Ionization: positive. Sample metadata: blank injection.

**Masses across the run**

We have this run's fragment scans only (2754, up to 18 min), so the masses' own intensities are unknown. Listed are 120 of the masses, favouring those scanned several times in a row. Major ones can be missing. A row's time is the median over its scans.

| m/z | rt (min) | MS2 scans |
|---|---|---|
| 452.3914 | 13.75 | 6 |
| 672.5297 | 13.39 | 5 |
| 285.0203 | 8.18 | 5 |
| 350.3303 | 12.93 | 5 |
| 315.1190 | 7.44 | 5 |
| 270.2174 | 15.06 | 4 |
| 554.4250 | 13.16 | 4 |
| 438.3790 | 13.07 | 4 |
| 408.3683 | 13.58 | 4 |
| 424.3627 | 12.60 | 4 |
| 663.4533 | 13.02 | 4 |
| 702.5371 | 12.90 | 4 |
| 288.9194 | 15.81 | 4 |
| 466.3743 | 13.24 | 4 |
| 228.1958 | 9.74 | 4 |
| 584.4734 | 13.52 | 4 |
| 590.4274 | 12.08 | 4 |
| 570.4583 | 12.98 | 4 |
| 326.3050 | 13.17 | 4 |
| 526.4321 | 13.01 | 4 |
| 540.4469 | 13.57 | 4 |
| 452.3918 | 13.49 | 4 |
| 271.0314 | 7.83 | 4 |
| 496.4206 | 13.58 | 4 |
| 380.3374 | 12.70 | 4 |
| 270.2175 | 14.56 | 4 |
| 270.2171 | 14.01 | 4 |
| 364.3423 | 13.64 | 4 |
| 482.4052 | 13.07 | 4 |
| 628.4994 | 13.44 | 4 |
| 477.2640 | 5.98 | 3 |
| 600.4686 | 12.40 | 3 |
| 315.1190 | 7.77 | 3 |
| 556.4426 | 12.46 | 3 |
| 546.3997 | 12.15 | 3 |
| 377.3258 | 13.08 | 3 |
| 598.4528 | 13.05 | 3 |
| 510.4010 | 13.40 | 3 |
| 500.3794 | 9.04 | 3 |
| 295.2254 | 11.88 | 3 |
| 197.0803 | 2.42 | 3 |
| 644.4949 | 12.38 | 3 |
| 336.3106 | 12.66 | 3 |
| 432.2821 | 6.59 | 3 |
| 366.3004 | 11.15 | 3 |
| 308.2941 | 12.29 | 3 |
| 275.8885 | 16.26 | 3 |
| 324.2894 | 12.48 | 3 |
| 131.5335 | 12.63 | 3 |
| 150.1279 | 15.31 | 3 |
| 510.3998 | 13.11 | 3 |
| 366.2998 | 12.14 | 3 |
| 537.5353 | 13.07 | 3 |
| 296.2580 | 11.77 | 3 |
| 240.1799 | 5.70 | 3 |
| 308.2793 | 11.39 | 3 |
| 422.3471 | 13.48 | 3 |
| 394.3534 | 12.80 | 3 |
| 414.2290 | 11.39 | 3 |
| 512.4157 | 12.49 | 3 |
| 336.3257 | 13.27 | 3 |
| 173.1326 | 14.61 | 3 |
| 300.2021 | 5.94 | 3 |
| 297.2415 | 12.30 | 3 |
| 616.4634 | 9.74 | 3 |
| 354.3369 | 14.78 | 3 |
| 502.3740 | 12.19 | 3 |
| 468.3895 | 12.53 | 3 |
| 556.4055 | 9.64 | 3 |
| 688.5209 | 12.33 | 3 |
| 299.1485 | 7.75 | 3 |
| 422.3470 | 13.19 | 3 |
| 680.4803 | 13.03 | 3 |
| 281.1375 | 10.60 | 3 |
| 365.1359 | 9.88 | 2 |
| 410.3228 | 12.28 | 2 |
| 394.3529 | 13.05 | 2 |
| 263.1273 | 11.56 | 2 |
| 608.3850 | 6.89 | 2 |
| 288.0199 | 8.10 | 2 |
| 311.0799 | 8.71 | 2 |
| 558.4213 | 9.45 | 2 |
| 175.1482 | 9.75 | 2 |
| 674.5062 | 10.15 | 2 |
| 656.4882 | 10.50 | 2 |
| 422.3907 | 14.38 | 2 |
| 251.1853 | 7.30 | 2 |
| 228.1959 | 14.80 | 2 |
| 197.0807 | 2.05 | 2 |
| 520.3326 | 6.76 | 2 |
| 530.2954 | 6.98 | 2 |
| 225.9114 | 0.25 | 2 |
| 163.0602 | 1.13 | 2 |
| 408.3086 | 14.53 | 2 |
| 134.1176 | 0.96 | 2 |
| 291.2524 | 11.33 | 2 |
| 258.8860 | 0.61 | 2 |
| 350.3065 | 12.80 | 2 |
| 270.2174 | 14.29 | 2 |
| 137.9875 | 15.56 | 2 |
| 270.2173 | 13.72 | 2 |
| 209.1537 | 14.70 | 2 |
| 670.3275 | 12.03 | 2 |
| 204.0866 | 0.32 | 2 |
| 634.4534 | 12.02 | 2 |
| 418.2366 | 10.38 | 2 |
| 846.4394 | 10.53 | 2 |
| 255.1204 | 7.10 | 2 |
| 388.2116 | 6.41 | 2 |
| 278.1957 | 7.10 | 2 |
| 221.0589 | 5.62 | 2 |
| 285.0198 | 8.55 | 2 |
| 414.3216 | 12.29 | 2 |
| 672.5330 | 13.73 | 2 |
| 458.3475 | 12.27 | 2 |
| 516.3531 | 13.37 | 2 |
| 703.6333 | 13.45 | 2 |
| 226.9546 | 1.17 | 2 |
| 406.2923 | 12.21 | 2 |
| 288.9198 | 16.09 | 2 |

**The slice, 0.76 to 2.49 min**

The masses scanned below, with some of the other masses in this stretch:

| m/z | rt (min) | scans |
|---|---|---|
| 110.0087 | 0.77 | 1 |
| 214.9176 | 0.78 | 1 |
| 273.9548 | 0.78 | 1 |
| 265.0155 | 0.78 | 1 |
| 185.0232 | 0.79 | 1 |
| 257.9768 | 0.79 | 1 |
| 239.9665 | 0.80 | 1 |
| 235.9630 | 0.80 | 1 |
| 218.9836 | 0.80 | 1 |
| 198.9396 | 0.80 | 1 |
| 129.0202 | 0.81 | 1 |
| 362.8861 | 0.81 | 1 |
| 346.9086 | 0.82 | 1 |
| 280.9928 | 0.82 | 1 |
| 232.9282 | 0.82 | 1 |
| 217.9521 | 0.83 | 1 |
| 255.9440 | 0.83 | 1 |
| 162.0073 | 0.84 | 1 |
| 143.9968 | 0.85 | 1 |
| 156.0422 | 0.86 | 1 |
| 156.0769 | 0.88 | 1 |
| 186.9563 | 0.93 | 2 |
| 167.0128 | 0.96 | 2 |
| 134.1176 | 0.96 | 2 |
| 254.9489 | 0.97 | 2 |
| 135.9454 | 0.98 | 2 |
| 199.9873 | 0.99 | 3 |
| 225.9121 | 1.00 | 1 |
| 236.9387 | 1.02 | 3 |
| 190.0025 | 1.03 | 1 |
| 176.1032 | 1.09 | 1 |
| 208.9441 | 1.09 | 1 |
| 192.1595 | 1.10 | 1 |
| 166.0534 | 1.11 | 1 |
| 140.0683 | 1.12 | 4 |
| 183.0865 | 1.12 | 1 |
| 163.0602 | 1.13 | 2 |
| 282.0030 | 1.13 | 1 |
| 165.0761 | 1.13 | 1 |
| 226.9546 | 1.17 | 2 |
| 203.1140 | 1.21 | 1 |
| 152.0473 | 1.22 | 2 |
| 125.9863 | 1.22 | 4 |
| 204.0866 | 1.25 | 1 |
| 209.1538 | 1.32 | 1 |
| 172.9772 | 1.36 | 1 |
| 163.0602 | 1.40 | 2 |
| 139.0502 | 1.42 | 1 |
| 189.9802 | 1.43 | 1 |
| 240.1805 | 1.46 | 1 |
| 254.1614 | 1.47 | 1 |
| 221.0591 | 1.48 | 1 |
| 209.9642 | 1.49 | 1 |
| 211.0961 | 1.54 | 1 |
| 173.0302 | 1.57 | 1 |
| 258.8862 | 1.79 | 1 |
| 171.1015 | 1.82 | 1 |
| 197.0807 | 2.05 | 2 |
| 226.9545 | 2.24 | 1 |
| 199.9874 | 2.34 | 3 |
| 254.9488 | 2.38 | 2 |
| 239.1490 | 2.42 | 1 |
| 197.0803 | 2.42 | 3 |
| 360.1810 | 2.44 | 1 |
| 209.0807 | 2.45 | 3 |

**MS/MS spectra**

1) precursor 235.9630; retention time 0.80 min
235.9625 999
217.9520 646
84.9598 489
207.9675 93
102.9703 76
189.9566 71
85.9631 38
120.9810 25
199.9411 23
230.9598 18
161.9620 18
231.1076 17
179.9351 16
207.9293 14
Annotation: Reads as inorganic or metal-containing ion.

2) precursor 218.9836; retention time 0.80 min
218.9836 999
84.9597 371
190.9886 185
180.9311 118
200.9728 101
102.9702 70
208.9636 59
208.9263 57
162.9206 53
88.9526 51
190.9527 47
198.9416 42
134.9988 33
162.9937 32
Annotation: Reads as inorganic or metal-containing ion.

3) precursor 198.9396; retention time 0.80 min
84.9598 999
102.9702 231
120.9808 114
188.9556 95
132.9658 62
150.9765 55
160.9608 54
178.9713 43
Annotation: Reads as inorganic or metal-containing ion.

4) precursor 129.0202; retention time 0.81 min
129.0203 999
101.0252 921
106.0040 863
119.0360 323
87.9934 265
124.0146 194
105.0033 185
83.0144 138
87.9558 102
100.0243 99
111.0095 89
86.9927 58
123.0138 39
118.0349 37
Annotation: Losses from the precursor: CO to 101.0252, CH2O2 to 83.0144. No formula scored well. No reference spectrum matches.

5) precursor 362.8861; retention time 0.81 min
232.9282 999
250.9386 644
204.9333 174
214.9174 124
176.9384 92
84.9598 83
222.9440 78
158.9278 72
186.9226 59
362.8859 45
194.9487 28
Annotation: Reads as inorganic or metal-containing ion.

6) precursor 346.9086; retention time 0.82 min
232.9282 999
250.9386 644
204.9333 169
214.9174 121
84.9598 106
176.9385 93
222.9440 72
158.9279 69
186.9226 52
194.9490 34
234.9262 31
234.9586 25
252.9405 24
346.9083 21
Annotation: Reads as inorganic or metal-containing ion.

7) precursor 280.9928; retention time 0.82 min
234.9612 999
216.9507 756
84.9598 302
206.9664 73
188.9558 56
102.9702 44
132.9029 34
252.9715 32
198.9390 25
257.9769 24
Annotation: Reads as inorganic or metal-containing ion.

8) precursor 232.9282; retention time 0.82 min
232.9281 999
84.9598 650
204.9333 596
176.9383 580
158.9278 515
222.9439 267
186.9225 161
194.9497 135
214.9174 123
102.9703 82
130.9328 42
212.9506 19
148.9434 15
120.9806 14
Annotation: Reads as inorganic or metal-containing ion.

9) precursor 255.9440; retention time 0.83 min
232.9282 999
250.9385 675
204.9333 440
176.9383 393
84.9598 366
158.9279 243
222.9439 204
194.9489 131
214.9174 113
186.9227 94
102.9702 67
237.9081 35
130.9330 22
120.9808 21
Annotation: Reads as inorganic or metal-containing ion.

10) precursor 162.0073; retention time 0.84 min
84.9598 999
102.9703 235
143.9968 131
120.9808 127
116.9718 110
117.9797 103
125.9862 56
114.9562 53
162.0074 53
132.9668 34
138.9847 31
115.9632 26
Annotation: Reads as inorganic or metal-containing ion.

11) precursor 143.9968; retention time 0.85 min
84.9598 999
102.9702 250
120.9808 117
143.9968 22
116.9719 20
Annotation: Probably not a sample metabolite as such: calcium adduct ion, CaC4H5N2Na+.

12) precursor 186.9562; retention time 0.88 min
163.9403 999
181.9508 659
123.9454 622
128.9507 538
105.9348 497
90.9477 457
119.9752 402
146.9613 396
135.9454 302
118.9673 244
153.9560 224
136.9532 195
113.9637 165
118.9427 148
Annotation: Reads as inorganic or metal-containing ion.

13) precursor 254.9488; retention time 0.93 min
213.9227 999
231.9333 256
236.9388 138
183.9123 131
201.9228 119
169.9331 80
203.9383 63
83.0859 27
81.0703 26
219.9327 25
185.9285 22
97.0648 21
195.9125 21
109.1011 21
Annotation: Reads as inorganic or metal-containing ion.

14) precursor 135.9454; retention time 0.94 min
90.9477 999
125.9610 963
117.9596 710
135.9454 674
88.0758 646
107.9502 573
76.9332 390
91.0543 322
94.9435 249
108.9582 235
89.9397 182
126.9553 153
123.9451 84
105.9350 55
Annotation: Reads as inorganic or metal-containing ion.

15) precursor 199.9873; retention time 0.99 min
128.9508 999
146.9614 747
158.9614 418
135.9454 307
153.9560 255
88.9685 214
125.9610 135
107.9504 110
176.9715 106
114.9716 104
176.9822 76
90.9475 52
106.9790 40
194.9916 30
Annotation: Reads as inorganic or metal-containing ion.

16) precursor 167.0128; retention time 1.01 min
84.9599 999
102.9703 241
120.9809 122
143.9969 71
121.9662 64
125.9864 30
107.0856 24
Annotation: Reads as inorganic or metal-containing ion.

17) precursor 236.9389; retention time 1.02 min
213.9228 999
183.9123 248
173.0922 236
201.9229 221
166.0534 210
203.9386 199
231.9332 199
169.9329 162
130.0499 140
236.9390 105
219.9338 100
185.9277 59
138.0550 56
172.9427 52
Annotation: Reads as inorganic or metal-containing ion.

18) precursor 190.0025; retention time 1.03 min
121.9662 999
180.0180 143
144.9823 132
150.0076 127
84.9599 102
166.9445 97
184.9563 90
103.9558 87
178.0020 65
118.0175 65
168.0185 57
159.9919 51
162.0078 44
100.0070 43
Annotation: Probably not a sample metabolite as such: calcium adduct ion, CaC5H7N2O2Na+.

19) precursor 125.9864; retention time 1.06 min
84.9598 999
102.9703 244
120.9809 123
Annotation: Probably not a sample metabolite as such: calcium adduct ion, CaC3H4NO2+.

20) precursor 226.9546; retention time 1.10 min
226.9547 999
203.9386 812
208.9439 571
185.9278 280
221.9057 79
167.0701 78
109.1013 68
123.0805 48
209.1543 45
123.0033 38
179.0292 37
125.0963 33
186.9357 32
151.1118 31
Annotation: Reads as salt cluster ion. This scan alone may not settle the call.

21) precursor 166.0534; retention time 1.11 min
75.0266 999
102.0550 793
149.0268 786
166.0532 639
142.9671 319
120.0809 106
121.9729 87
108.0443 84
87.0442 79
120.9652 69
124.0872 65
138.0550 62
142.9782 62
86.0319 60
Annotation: Tentatively Methionine sulfoxide, C[S+]([O-])CCC(N)C(=O)O (C5H11NO3S, [M+H]+). The call may need more than this one scan.
Structure candidates for C5H11NO3S [M+H]+, most likely first: 57% Methionine sulfoxide, C[S+]([O-])CCC(N)C(=O)O; 43% not listed
Peak assignments: 75.0266 = C3H7S+; 87.0442 = C4H7O2+; 102.0550 = C4H8NO2+; 149.0268 = C5H9O3S+; 166.0532 = precursor

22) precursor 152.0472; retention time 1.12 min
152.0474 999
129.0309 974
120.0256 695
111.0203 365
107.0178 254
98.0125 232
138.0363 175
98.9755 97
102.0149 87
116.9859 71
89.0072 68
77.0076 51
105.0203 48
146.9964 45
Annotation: Best ion formula, uncertain: C4H11NO3P+. This ion alone may not settle the call. Some main peaks are unassigned, so the spectrum may be mixed.

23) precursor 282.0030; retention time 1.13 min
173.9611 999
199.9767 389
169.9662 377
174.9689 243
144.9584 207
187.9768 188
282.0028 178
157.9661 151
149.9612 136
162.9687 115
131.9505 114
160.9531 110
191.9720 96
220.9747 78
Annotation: Reads as inorganic or metal-containing ion.

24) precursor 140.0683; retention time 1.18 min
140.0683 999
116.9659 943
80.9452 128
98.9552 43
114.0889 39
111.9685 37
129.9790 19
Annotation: Reads as inorganic or metal-containing ion.

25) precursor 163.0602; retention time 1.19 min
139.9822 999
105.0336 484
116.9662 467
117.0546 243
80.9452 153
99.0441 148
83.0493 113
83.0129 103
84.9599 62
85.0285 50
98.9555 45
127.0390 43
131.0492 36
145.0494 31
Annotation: Ion formula C6H11O5+; adduct and structure open. Some main peaks are unassigned, so the spectrum may be mixed.

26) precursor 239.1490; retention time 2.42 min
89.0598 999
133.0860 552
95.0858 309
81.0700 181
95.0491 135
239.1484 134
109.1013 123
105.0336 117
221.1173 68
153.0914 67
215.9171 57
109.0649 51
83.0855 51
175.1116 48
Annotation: Likely pentaethylene glycol, OCCOCCOCCOCCOCCO (C10H22O6, [M+H]+). Class: Organooxygen compounds.
Structure candidates for C10H22O6 [M+H]+, most likely first: 71% pentaethylene glycol, OCCOCCOCCOCCOCCO; 29% not listed
Peak assignments: 81.0700 = C6H9+; 83.0855 = C6H11+; 89.0598 = C4H9O2+ from *CCOCCO; 95.0491 = C6H7O+; 95.0858 = C7H11+; 105.0336 = C7H5O+; 109.0649 = C7H9O+; 109.1013 = C8H13+; 133.0860 = C6H13O3+ from *CCOCCOCCO; 153.0914 = C9H13O2+; 239.1484 = precursor

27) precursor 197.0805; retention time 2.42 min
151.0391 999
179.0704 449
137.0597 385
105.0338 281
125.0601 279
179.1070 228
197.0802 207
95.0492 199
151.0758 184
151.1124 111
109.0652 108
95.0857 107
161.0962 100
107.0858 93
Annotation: Tentatively beta-Hydroxypropiovanillone, COc1cc(C(=O)CCO)ccc1O or a related isomer (C10H12O4, [M+H]+). Class: Organooxygen compounds.
Structure candidates for C10H12O4 [M+H]+, most likely first: 33% beta-Hydroxypropiovanillone, COc1cc(C(=O)CCO)ccc1O; 3% 3-hydroxy-1-(3-hydroxy-4-methoxyphenyl)propan-1-one, COc1ccc(C(=O)CCO)cc1O; 64% not listed
Peak assignments: 95.0492 = C6H7O+; 95.0857 = C7H11+; 105.0338 = C7H5O+; 107.0858 = C8H11+; 109.0652 = C7H9O+; 125.0601 = C7H9O2+; 137.0597 = C8H9O2+; 151.0391 = C8H7O3+; 151.0758 = C9H11O2+; 179.0704 = C10H11O3+; 197.0802 = precursor

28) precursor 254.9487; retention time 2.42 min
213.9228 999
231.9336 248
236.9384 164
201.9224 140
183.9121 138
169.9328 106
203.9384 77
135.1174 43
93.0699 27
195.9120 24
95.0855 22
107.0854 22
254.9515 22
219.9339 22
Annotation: Reads as inorganic or metal-containing ion.

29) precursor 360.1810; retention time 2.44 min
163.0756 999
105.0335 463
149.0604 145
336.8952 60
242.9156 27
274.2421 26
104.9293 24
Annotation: Best ion formula, uncertain: C20H26NO5+.
Structure candidates for C20H22O5 [M+NH4]+, most likely first: 29% Di(propylene glycol) dibenzoate, CC(COCC(C)OC(=O)c1ccccc1)OC(=O)c1ccccc1; 19% 2-(2-benzoyloxypropoxy)propyl benzoate, CC(COC(=O)c1ccccc1)OCC(C)OC(=O)c1ccccc1; 6% 2-(1-benzoyloxypropan-2-yloxy)propyl benzoate, CC(COC(=O)c1ccccc1)OC(C)COC(=O)c1ccccc1; 4% 3-(3-benzoyloxypropoxy)propyl benzoate, O=C(OCCCOCCCOC(=O)c1ccccc1)c1ccccc1; 42% not listed
Peak assignments: 105.0335 = C7H5O+; 149.0604 = C9H9O2+; 163.0756 = C10H11O2+

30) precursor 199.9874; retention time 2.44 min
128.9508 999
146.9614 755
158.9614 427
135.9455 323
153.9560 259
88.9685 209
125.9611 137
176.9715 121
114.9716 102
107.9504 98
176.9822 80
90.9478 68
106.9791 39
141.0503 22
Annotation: Reads as inorganic or metal-containing ion.

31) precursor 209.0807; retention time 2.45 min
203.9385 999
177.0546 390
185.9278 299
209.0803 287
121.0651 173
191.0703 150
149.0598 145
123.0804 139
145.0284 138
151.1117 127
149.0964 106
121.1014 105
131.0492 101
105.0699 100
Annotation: Ion formula C11H13O4+; adduct and structure open. This scan alone may not settle the call.
Structure candidates, most likely first: 14% Sinapaldehyde, COc1cc(C=CC=O)cc(OC)c1O as [M+H]+; 8% Genipin, COC(=O)C1=COC(O)C2C(CO)=CCC12 as [M+H-H2O]+; 78% not listed
Peak assignments: 105.0699 = C8H9+; 121.0651 = C8H9O+; 121.1014 = C9H13+; 123.0804 = C8H11O+; 131.0492 = C9H7O+; 145.0284 = C9H5O2+; 149.0598 = C9H9O2+; 177.0546 = C10H9O3+; 191.0703 = C11H11O3+; 209.0803 = precursor

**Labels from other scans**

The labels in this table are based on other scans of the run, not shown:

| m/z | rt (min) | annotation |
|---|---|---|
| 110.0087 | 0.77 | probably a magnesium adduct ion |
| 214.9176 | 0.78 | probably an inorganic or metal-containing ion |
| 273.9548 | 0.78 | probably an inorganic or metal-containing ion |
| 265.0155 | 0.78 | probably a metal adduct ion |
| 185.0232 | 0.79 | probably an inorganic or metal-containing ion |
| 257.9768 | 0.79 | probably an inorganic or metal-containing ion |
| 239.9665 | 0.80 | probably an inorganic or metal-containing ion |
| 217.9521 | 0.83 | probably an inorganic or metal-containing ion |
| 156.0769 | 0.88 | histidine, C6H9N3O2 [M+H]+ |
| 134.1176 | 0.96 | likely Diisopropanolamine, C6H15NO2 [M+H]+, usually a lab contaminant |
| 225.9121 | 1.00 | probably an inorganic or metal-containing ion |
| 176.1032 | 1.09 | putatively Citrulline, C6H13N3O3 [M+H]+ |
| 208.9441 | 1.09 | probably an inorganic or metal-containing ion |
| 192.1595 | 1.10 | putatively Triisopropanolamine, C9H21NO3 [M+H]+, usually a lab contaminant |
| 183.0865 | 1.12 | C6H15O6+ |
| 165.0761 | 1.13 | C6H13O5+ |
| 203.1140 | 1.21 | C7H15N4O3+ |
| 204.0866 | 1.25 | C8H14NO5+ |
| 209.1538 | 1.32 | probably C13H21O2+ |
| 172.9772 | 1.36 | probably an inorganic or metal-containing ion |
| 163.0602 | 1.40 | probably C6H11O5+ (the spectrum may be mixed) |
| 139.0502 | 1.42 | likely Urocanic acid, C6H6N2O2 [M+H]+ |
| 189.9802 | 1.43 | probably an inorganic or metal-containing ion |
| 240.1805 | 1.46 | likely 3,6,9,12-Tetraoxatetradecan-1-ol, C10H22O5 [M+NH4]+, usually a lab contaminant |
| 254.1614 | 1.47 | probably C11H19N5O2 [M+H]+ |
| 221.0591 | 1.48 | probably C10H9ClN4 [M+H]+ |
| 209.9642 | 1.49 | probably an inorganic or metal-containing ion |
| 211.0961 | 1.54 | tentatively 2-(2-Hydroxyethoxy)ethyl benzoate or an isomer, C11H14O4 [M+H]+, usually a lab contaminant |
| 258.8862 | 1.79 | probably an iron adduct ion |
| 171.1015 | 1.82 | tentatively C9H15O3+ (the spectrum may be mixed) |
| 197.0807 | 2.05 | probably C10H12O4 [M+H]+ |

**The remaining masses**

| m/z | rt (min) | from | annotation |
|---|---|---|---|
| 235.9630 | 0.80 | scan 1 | probably an inorganic or metal-containing ion |
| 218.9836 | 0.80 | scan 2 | probably an inorganic or metal-containing ion |
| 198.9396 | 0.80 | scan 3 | probably an inorganic or metal-containing ion |
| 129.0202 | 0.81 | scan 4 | unknown |
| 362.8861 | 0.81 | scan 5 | probably an inorganic or metal-containing ion |
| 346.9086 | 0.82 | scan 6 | probably an inorganic or metal-containing ion |
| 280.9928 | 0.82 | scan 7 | probably an inorganic or metal-containing ion |
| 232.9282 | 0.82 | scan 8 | probably an inorganic or metal-containing ion |
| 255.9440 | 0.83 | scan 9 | probably an inorganic or metal-containing ion |
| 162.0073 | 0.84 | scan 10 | probably an inorganic or metal-containing ion |
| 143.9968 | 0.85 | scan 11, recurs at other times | probably a calcium adduct ion (perhaps background, or a peak's tail) |
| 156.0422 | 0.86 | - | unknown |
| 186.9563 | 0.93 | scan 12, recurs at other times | probably an inorganic or metal-containing ion (perhaps background, or a peak's tail) |
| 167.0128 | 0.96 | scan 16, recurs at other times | probably an inorganic or metal-containing ion (perhaps background, or a peak's tail) |
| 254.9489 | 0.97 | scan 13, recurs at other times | probably an inorganic or metal-containing ion (perhaps background, or a peak's tail) |
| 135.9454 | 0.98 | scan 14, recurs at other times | probably an inorganic or metal-containing ion (perhaps background, or a peak's tail) |
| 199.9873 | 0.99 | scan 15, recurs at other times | probably an inorganic or metal-containing ion (perhaps background, or a peak's tail) |
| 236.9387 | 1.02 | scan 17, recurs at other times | probably an inorganic or metal-containing ion (perhaps background, or a peak's tail) |
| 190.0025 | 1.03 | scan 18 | probably a calcium adduct ion |
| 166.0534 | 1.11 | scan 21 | tentatively Methionine sulfoxide, C5H11NO3S [M+H]+ |
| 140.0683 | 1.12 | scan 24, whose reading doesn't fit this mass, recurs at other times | unknown (perhaps background, or a peak's tail) |
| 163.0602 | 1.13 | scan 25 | probably C6H11O5+ (the spectrum may be mixed) |
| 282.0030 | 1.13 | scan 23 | probably an inorganic or metal-containing ion |
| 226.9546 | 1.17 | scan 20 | probably a salt cluster ion |
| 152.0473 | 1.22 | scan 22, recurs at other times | tentatively C4H11NO3P+ (the spectrum may be mixed) (perhaps background, or a peak's tail) |
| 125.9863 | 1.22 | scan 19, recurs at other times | probably a calcium adduct ion (perhaps background, or a peak's tail) |
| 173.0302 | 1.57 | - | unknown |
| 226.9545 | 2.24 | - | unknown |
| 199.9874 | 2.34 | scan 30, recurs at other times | probably an inorganic or metal-containing ion (perhaps background, or a peak's tail) |
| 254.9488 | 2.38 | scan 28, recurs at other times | probably an inorganic or metal-containing ion (perhaps background, or a peak's tail) |
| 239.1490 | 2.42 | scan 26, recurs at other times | likely pentaethylene glycol, C10H22O6 [M+H]+, usually a lab contaminant (perhaps background, or a peak's tail) |
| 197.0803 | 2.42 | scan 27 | tentatively beta-Hydroxypropiovanillone or an isomer, C10H12O4 [M+H]+ |
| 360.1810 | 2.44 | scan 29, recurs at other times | tentatively C20H26NO5+ (perhaps background, or a peak's tail) |
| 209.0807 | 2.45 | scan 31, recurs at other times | probably C11H13O4+ (perhaps background, or a peak's tail) |